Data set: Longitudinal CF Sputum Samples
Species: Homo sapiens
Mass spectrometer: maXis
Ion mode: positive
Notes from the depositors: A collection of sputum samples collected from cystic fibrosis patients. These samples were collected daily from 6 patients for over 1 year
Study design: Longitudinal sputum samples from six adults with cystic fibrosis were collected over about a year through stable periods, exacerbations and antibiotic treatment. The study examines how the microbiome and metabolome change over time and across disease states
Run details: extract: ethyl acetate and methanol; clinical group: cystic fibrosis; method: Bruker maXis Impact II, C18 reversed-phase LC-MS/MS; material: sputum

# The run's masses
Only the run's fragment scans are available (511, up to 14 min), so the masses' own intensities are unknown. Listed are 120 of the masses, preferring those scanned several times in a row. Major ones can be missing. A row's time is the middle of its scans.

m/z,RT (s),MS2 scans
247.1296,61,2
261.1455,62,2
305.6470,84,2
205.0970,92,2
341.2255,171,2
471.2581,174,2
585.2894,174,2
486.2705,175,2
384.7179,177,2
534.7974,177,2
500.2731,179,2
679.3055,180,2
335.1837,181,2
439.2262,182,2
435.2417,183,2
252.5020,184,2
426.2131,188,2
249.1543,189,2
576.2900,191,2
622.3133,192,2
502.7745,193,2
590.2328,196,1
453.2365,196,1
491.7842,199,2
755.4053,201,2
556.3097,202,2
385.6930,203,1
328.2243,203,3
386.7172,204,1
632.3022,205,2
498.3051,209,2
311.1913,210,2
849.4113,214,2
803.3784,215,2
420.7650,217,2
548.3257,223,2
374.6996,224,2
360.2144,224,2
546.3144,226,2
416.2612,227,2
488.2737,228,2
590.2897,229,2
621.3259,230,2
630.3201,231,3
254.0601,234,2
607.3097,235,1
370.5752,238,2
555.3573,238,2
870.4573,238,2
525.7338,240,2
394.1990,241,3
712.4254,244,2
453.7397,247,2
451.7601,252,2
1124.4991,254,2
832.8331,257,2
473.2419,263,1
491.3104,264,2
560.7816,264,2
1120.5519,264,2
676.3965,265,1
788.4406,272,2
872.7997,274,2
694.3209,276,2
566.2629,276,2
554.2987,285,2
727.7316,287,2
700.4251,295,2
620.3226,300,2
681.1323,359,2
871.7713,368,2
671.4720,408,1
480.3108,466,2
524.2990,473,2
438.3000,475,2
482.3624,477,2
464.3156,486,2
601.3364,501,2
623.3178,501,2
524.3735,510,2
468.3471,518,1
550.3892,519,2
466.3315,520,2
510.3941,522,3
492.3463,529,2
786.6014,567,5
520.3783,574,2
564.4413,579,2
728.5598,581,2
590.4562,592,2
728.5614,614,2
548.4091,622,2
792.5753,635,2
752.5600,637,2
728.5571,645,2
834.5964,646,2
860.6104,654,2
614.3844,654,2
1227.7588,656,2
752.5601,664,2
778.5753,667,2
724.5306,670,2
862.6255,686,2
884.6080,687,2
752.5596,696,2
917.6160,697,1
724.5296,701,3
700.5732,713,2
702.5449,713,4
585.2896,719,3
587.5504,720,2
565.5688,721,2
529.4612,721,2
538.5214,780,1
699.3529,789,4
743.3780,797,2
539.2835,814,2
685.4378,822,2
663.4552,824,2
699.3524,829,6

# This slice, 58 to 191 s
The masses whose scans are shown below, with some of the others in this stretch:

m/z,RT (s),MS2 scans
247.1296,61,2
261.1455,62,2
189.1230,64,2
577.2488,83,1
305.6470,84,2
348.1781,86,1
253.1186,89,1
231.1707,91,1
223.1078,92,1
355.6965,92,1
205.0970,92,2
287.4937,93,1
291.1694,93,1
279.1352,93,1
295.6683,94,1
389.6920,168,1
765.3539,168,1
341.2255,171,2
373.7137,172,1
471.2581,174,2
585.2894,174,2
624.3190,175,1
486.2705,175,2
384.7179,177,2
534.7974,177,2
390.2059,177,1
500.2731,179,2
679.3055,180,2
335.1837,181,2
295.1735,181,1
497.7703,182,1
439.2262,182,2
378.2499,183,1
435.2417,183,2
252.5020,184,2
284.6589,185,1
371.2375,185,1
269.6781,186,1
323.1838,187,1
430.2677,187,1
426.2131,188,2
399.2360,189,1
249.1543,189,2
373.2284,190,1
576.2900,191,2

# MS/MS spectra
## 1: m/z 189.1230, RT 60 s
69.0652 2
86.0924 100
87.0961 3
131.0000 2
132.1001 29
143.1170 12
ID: Ion formula probably C8H17N2O3+. This scan alone may not settle the call. Much of the strong signal is not assigned to this ion.

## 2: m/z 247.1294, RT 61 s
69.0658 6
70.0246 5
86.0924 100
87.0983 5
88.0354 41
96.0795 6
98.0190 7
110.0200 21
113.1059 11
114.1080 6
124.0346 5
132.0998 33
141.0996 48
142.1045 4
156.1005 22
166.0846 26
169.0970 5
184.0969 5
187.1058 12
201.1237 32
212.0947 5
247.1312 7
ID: Composition C10H19N2O5+; not identified further. This scan alone may not settle the call.

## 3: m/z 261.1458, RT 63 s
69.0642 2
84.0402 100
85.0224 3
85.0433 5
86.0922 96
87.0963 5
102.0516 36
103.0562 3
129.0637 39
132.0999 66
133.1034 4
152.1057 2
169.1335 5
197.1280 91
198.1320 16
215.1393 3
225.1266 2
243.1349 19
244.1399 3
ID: Composition C11H21N2O5+; not identified further. This scan alone may not settle the call.

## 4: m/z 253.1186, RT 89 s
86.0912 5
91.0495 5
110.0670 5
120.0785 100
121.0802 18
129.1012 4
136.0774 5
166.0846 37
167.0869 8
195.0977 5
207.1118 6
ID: [M+H]+ of C12H16N2O4; a weak lead is Ser-phe, NC(CO)C(=O)NC(Cc1ccccc1)C(=O)O or something close to it. (p = 0.67). Likely class: Carboxylic acids and derivatives.
Annotated peaks:
207.1118 C11H15N2O2+ (loss of CH2O2)
91.0495 C2H7N2O2+

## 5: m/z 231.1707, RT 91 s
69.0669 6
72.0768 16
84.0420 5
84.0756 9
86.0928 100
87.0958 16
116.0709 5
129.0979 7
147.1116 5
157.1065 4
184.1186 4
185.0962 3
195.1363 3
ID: Ion formula probably C11H23N2O3+. This scan alone may not settle the call. Much of the strong signal is not assigned to this ion.

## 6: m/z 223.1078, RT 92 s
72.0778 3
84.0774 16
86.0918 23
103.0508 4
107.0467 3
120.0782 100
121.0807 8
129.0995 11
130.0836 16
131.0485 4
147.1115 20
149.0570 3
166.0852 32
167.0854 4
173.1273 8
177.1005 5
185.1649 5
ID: Likely Glycyl-phenylalanine, NCC(=O)NC(Cc1ccccc1)C(=O)O or a close isomer (C11H14N2O3, [M+H]+). (p = 0.87). Likely class: Carboxylic acids and derivatives. This scan alone may not settle the call.
Annotated peaks:
166.0852 C9H12NO2+ (loss of C2H3NO)
131.0485 C9H7O+ (loss of C2H8N2O2)

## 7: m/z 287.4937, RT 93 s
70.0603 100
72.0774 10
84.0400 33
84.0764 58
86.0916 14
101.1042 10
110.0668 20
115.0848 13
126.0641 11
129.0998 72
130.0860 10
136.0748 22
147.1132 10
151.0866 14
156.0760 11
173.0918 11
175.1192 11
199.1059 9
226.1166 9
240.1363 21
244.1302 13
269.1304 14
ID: No annotation.

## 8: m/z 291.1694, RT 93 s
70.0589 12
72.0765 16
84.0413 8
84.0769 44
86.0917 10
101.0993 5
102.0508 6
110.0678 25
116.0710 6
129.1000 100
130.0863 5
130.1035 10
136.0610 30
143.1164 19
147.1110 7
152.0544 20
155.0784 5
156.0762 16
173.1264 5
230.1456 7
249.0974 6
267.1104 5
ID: Low-mass fragments fit 130.0863 C6H12NO2+, 116.0710 C5H10NO2+.

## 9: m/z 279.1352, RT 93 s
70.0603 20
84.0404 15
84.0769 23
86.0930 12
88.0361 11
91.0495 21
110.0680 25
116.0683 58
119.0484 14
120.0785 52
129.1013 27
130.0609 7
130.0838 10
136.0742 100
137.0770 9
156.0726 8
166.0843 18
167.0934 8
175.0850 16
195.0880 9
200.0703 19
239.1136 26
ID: Composition C14H19N2O4+; not identified further. This scan alone may not settle the call.

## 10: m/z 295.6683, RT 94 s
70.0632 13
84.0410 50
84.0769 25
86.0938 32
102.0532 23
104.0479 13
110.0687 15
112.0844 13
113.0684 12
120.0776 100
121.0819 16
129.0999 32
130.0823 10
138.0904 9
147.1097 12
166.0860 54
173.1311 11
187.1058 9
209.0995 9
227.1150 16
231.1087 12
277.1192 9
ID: No confident match or formula.

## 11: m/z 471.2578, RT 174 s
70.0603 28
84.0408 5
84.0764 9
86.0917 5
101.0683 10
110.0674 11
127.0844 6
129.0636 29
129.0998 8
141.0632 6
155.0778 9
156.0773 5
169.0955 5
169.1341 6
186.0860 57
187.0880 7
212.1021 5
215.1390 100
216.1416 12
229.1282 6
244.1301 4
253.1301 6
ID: C20H35N6O7+; most likely C20H34N6O7 as [M+H]+. No structure assigned. (p = 0.76). Likely class: Polypeptides.
Annotated peaks:
229.1282 C9H17N4O3+
215.1390 C10H19N2O3+
212.1021 C9H14N3O3+
186.0860 C7H12N3O3+

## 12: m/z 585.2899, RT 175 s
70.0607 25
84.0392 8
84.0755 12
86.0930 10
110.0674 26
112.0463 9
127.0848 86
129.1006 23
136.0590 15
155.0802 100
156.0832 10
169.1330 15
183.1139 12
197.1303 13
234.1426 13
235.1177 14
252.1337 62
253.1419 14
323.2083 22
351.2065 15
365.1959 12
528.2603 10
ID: Ion formula probably C25H41N6O10+. (p = 0.74).
Structure candidates for C25H40N6O10 [M+H]+, most likely first:
18% CC(C)C(NC(=O)C1CCCN1C(=O)C1CCCN1C(=O)CN)C(=O)NC(CO)C(=O)NC(CCC(=O)O)C(=O)O (in silico)
82% none of these
Annotated peaks:
365.1959 C20H29O6+
351.2065 C22H27N2O2+
253.1419 C14H21O4+
252.1337 C12H18N3O3+
169.1330 C9H17N2O+
155.0802 C7H11N2O2+

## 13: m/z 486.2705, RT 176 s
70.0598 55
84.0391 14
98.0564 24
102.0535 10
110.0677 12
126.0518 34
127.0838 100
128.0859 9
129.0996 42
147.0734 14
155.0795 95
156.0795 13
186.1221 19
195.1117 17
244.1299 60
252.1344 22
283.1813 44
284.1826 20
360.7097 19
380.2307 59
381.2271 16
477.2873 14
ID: Low-mass fragments fit 156.0795 C11H10N+.

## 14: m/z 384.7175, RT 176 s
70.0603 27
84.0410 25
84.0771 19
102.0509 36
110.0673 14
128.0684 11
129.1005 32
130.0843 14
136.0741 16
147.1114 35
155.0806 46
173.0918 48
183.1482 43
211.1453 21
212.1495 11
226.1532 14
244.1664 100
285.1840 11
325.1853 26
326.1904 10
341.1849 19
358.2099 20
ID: Low-mass fragments fit 147.1114 C6H15N2O2+.

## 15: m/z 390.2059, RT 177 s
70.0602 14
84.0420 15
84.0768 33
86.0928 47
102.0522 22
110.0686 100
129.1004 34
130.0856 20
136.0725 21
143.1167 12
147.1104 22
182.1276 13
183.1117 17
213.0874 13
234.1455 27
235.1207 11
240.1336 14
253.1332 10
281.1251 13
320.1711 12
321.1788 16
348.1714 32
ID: Unassigned.

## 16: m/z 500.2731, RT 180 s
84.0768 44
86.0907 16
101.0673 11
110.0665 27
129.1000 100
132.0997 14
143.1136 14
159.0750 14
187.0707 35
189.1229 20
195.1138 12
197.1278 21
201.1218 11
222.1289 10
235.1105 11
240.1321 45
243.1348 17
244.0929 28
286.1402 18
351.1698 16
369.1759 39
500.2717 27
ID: Ion formula probably C22H38N5O8+. This scan alone may not settle the call. (p = 0.66).
Annotated peaks:
500.2717 C22H38N5O8+ precursor
369.1759 C16H25N4O6+
351.1698 C21H23N2O3+
244.0929 C9H14N3O5+
243.1348 C14H17N3O+•
240.1321 C11H18N3O3+
235.1105 C17H15O+
201.1218 C9H17N2O3+
197.1278 C10H17N2O2+
189.1229 C8H17N2O3+
187.0707 C7H11N2O4+

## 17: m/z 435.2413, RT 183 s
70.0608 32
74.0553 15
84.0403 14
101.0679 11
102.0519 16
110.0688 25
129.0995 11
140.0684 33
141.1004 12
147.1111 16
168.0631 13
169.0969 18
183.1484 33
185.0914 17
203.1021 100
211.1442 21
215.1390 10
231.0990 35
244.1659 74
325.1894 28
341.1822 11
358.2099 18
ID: Likely magnesium adduct ion: MgC15H38N3O8Na+. (p = 0.59)

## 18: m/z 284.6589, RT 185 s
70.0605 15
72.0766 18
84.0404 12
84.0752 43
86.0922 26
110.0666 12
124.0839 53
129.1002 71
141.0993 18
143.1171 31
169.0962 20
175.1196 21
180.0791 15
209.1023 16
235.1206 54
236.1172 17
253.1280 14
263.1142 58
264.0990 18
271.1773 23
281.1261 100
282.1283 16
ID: Unassigned.

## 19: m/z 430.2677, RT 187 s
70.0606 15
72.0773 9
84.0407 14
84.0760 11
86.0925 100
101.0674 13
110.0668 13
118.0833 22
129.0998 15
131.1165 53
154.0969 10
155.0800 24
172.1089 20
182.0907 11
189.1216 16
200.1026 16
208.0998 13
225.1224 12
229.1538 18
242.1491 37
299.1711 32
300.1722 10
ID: Ion formula probably C19H36N5O6+. (p = 0.58).
Annotated peaks:
299.1711 C13H23N4O4+
242.1491 C11H20N3O3+
229.1538 C11H21N2O3+
225.1224 C11H17N2O3+
208.0998 C14H12N2+•
200.1026 C8H14N3O3+
182.0907 C8H12N3O2+
155.0800 C5H9N5O+•
154.0969 C7H12N3O+

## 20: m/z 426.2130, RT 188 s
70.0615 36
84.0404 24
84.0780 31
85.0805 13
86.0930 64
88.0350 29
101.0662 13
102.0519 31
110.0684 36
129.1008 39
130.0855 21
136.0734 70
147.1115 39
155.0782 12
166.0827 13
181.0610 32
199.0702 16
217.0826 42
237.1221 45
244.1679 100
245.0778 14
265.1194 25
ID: Low-mass fragments fit 147.1115 C6H15N2O2+.

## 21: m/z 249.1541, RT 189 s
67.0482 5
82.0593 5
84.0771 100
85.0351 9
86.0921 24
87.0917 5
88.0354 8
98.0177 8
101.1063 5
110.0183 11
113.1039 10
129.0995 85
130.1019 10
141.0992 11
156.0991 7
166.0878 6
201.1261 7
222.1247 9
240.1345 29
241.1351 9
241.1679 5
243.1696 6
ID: Low-mass fragments fit 101.1063 C5H13N2+, 87.0917 C4H11N2+.

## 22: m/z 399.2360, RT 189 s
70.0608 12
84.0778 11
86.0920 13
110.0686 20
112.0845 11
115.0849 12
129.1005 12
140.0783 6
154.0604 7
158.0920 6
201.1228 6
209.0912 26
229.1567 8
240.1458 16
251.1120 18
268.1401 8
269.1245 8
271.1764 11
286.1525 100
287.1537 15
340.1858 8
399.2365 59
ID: C17H31N6O5+; most likely C17H30N6O5 as [M+H]+. No structure assigned. This scan alone may not settle the call. (p = 0.72).
Annotated peaks:
399.2365 C17H31N6O5+ precursor
340.1858 C16H26N3O5+ (loss of CH5N3)
271.1764 C12H23N4O3+
269.1245 C11H17N4O4+
268.1401 C11H18N5O3+
251.1120 C11H15N4O3+
240.1458 C10H18N5O2+
209.0912 C10H13N2O3+
201.1228 C9H17N2O3+
158.0920 C6H12N3O2+
154.0604 C6H8N3O2+

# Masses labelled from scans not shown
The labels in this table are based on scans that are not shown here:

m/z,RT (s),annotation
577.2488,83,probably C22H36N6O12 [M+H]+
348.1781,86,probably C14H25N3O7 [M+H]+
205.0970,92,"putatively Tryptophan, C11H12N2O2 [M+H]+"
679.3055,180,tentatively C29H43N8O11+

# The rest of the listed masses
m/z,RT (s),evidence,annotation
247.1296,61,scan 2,probably C10H19N2O5+
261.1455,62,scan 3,probably C11H21N2O5+
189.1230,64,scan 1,tentatively C8H17N2O3+ (the spectrum may be mixed)
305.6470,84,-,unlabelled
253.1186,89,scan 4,"tentatively Ser-phe or an isomer, C12H16N2O4 [M+H]+"
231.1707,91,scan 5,tentatively C11H23N2O3+ (the spectrum may be mixed)
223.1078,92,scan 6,"likely Glycyl-phenylalanine or an isomer, C11H14N2O3 [M+H]+"
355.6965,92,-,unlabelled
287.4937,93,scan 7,unlabelled
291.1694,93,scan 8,unlabelled
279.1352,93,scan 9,probably C14H19N2O4+
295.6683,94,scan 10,unlabelled
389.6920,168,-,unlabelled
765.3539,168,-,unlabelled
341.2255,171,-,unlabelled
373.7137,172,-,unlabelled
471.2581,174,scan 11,probably C20H34N6O7 [M+H]+
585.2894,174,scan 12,tentatively C25H41N6O10+
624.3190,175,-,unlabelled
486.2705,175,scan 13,unlabelled
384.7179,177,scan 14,unlabelled
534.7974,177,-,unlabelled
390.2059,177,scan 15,unlabelled
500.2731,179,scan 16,tentatively C22H38N5O8+
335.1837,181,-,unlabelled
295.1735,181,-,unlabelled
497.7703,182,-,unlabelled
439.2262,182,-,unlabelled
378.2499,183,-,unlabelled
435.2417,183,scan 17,probably a magnesium adduct ion
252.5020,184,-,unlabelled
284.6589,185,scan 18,unlabelled
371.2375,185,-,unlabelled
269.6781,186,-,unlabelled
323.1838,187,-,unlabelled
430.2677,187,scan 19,tentatively C19H36N5O6+
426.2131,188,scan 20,unlabelled
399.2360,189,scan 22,probably C17H30N6O5 [M+H]+
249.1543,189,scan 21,unlabelled
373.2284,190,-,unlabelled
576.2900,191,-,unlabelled